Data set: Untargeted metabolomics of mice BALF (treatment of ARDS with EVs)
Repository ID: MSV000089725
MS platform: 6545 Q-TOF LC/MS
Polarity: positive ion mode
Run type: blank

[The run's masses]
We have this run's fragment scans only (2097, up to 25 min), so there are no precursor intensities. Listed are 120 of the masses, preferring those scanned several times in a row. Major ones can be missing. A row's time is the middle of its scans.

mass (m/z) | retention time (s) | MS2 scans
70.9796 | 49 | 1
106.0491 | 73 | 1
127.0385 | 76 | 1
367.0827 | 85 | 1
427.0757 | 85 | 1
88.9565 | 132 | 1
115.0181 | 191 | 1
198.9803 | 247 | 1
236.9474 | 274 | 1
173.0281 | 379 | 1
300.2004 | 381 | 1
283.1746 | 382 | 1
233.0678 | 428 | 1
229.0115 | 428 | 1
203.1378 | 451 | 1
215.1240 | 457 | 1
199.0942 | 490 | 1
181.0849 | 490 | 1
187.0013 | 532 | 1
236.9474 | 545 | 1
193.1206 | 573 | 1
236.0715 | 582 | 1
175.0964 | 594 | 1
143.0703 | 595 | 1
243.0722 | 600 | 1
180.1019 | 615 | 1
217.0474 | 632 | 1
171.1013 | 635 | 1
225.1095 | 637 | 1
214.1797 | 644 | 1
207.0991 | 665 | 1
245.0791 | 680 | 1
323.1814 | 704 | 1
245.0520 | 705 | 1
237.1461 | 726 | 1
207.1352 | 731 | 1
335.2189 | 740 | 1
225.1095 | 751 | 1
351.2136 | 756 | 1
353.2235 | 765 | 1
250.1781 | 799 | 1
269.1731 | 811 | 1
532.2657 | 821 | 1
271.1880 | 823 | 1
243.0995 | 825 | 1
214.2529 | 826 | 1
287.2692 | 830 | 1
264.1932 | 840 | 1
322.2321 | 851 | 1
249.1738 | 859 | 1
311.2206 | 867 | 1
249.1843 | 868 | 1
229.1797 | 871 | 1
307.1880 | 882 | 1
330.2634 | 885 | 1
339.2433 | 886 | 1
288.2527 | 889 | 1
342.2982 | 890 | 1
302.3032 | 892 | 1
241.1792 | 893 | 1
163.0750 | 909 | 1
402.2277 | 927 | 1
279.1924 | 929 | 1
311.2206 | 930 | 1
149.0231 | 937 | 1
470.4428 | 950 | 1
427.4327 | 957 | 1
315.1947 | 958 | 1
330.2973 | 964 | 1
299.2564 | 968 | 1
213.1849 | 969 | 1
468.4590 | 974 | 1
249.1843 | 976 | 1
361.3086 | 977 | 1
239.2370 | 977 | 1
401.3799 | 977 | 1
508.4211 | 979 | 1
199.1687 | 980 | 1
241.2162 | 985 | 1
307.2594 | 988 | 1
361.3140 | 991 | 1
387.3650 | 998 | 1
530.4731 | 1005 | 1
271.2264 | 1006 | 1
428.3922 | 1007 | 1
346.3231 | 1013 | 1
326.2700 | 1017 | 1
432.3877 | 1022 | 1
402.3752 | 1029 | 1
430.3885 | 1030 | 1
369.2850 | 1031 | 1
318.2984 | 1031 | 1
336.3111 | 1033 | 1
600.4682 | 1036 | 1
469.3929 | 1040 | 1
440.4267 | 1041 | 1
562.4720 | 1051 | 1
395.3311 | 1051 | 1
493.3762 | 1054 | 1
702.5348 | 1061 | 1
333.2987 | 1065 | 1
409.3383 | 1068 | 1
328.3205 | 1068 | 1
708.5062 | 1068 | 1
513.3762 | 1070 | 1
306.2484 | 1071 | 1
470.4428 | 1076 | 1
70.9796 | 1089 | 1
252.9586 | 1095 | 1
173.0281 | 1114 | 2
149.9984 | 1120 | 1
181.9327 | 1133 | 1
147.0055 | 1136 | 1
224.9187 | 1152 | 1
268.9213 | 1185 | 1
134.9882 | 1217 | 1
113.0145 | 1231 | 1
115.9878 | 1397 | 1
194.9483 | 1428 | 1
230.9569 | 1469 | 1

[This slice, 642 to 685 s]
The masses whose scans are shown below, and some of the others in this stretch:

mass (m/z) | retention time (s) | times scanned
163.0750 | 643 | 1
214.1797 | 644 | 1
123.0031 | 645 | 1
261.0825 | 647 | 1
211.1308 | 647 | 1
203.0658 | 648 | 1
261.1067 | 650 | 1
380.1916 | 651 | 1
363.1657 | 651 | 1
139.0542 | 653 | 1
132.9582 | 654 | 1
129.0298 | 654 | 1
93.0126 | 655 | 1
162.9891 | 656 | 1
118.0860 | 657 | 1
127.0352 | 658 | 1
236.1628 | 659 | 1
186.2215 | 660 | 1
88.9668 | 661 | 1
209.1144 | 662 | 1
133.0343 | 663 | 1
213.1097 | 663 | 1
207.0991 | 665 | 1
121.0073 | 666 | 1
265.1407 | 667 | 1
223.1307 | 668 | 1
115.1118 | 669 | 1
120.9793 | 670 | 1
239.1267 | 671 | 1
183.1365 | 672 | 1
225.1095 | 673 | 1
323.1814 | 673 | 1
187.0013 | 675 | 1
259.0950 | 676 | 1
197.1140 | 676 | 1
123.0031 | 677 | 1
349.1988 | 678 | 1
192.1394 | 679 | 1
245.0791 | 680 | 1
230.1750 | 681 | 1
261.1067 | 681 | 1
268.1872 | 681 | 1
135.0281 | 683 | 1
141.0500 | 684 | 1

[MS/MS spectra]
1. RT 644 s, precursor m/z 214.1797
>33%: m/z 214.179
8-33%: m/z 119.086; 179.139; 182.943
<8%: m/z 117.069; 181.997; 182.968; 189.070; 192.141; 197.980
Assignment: Unknown.

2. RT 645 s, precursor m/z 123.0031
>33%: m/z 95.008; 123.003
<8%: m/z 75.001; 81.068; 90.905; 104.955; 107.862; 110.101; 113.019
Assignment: Likely inorganic or metal-containing ion. This scan alone may not settle the call. Estimated probability 0.52.

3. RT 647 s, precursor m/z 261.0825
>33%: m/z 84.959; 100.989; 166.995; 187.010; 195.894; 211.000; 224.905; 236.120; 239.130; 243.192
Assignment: Unknown.

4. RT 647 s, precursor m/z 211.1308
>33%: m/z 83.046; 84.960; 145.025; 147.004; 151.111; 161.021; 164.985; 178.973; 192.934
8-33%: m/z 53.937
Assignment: Unknown.

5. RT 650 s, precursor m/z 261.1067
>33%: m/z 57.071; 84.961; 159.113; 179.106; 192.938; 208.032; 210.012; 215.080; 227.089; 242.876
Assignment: Fragments with one fitting formula: 57.071 C4H9+.

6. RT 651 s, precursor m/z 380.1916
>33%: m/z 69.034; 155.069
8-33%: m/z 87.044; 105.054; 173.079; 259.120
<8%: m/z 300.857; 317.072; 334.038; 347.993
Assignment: [M+NH4]+ of C16H26O9, probably CC(O)CC(=O)OC(C)CC(=O)OC(C)CC(=O)OC(C)CC(=O)O. Estimated probability 0.76. Class: Carboxylic acids and derivatives.
Assigned peaks:
- 259.120 C12H19O6+
- 155.069 C8H11O3+
- 105.054 C4H9O3+
- 87.044 C4H7O2+
- 69.034 C4H5O+
Possible structures for C16H26O9 [M+NH4]+ (probability):
- CC(O)CC(=O)OC(C)CC(=O)OC(C)CC(=O)OC(C)CC(=O)O: 0.76
- none of these: 0.24

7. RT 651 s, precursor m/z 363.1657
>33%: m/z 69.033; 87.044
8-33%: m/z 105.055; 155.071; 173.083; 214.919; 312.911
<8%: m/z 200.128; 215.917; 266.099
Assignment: Elutes with scan 6, and the two masses fit one molecule, C16H26O9, as [M+NH4]+ there and [M+H]+ here. The ion is then C16H27O9+.
Assigned peaks:
- 155.071 C8H11O3+
- 105.055 C4H9O3+
- 87.044 C4H7O2+
- 69.033 C4H5O+

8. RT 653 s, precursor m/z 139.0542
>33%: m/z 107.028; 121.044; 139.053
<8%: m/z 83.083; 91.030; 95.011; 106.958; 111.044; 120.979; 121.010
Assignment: Precursor loses H2O to 121.044, CH4O to 107.028. Ranked ion formulas (unconfirmed): C3H11N2O2S+ 0.73. The first would be C3H10N2O2S as [M+H]+. If C3H11N2O2S+: fragment formulas: 121.044 C3H9N2OS+, 107.028 C2H7N2OS+.

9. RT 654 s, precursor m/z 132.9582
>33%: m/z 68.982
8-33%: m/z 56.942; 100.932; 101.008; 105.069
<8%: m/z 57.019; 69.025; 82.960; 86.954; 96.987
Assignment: Likely inorganic or metal-containing ion. Estimated probability 0.80.

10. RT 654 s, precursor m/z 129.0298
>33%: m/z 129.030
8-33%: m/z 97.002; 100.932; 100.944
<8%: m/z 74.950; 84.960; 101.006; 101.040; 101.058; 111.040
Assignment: Likely inorganic or metal-containing ion. Estimated probability 0.80.

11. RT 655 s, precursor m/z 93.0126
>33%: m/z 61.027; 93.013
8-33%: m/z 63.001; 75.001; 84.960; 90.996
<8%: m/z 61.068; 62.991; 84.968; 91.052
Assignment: Precursor loses H2O to 75.001, CH2O to 63.001.

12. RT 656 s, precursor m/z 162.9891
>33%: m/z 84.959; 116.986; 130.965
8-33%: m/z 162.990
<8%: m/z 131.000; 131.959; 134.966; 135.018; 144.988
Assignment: Likely inorganic or metal-containing ion. Estimated probability 0.80.

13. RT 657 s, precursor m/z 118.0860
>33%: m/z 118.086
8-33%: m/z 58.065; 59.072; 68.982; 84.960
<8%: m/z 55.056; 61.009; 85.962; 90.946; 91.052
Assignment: Ion formula probably C5H12NO2+. Estimated probability 0.79. Class: Carboxylic acids and derivatives.
Assigned peaks:
- 118.086 C5H12NO2+ precursor
- 58.065 C3H8N+

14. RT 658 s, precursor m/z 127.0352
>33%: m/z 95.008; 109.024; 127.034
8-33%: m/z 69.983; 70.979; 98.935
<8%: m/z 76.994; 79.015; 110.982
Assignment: Precursor loses H2O to 109.024, CH4O to 95.008.

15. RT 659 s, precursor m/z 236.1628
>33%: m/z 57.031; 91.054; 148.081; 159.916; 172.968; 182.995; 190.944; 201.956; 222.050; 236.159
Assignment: Fragments with one fitting formula: 91.054 C7H7+.

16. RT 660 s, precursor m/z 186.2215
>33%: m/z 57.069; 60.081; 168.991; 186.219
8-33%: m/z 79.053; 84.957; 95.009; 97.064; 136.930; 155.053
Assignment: Fragments with one fitting formula: 60.081 C3H10N+, 57.069 C4H9+.

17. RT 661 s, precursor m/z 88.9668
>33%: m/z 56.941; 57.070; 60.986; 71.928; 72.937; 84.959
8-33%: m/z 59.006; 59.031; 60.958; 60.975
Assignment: Likely inorganic or metal-containing ion. Estimated probability 0.80.

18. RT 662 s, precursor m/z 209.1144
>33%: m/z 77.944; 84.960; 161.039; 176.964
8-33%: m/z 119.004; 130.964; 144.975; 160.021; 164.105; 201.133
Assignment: Unknown.

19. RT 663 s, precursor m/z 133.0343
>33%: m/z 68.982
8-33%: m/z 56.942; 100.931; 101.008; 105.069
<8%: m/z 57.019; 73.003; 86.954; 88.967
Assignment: Probably not a sample metabolite as such: magnesium adduct ion, MgC3H9O4+. Estimated probability 0.74.

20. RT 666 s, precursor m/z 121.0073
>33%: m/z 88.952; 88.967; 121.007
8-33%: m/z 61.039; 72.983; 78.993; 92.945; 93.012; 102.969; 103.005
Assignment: Likely inorganic or metal-containing ion. Estimated probability 0.80.

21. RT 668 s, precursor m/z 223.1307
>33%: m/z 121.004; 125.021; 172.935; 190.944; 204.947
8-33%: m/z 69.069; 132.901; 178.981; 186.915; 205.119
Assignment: Precursor loses H2O to 205.119. Fragments with one fitting formula: 69.069 C5H9+.

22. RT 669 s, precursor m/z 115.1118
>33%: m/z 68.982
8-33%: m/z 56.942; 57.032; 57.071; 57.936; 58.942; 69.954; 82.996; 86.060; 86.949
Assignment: Ion C7H15O+, likely [M+H]+ of C7H14O; structure open. Much of the strong signal is not assigned to this ion.

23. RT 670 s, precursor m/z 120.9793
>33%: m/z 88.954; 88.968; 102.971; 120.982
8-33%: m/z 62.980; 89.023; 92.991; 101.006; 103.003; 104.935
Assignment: Precursor loses CH4O to 88.954.

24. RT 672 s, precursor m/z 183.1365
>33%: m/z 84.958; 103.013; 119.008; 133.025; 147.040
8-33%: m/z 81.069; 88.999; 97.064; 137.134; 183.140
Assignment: Unassigned.

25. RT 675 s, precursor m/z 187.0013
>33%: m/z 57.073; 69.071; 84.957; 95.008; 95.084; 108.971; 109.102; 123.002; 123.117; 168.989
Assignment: Ion formula probably C3H8O7P+. Much of the strong signal is not assigned to this ion.

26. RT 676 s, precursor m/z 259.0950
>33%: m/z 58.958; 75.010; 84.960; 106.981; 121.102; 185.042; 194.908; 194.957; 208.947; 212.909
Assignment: Ion formula probably C13H16NaO4+. Much of the strong signal is not assigned to this ion.

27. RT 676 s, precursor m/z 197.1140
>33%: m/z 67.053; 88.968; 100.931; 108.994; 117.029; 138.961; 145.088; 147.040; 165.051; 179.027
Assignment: Unassigned.

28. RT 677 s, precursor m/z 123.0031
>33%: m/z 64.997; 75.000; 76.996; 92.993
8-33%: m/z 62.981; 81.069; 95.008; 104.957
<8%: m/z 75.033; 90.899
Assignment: Precursor loses CH2O to 92.993, CH2O2 to 76.996, CH4S to 75.000, C2H4O2 to 62.981.

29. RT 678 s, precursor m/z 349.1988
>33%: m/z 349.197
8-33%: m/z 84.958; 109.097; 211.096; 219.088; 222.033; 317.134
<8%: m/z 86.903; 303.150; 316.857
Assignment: Not annotated.

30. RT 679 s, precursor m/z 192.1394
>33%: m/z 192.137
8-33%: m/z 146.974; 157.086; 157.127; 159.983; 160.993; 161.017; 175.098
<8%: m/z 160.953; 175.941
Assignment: Ion formula probably C12H18NO+. Another ion of the same compound would help confirm this.

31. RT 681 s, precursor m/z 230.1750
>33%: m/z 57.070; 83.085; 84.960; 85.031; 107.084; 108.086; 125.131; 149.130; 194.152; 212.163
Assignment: The ion is C12H24NO3+. Much of the strong signal is not assigned to this ion.

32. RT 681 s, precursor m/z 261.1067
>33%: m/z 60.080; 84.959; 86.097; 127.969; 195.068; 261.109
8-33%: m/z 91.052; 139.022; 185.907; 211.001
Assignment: Fragments with one fitting formula: 60.080 C3H10N+.

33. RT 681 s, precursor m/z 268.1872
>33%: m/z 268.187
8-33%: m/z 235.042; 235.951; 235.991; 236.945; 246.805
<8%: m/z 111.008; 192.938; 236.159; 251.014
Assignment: Precursor loses CH4O to 236.159.

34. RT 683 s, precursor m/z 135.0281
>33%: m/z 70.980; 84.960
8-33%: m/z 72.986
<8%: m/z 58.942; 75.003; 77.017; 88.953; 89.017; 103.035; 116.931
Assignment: Likely inorganic or metal-containing ion. Estimated probability 0.80.

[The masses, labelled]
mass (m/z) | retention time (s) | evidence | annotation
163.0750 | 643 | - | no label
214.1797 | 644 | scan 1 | no label
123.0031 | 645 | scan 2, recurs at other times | probably an inorganic or metal-containing ion (perhaps background, or a peak's tail)
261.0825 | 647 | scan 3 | no label
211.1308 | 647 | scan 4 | no label
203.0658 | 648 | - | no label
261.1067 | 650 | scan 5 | no label
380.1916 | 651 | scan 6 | likely CC(O)CC(=O)OC(C)CC(=O)OC(C)CC(=O)OC(C)CC(=O)O, C16H26O9 [M+NH4]+
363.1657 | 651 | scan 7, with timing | probably [M+H]+ of the molecule that gives 380.1916 (C16H26O9)
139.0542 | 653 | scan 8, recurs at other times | no label (perhaps background, or a peak's tail)
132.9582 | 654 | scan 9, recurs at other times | probably an inorganic or metal-containing ion (perhaps background, or a peak's tail)
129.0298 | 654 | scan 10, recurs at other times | probably an inorganic or metal-containing ion (perhaps background, or a peak's tail)
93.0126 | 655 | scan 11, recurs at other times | no label (perhaps background, or a peak's tail)
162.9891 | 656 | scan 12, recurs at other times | probably an inorganic or metal-containing ion (perhaps background, or a peak's tail)
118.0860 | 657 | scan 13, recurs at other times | tentatively C5H12NO2+ (perhaps background, or a peak's tail)
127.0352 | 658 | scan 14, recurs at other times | no label (perhaps background, or a peak's tail)
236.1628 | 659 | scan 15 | no label
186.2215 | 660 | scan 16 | no label
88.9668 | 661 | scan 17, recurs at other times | probably an inorganic or metal-containing ion (perhaps background, or a peak's tail)
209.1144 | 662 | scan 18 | no label
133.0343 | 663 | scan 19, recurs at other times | probably a magnesium adduct ion (perhaps background, or a peak's tail)
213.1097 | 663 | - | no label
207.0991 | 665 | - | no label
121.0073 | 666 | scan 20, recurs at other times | probably an inorganic or metal-containing ion (perhaps background, or a peak's tail)
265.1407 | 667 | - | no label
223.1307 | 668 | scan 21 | no label
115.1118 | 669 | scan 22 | probably C7H14O [M+H]+ (the spectrum may be mixed)
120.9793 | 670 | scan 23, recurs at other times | no label (perhaps background, or a peak's tail)
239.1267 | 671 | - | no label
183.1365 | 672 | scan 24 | no label
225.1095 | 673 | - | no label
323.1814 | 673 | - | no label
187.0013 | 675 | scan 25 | tentatively C3H8O7P+ (the spectrum may be mixed)
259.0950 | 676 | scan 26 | tentatively C13H16NaO4+ (the spectrum may be mixed)
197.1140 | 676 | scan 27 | no label
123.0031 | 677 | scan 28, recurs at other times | no label (perhaps background, or a peak's tail)
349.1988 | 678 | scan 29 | no label
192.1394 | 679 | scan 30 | tentatively C12H18NO+
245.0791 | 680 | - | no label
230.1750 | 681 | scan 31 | probably C12H24NO3+ (the spectrum may be mixed)
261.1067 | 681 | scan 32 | no label
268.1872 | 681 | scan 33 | no label
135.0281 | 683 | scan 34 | probably an inorganic or metal-containing ion
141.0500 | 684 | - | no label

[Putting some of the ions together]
- At 651 s, 2 masses probably come from one molecule, likely CC(O)CC(=O)OC(C)CC(=O)OC(C)CC(=O)OC(C)CC(=O)O (C16H26O9): 380.1916 [M+NH4]+ and 363.1657 [M+H]+.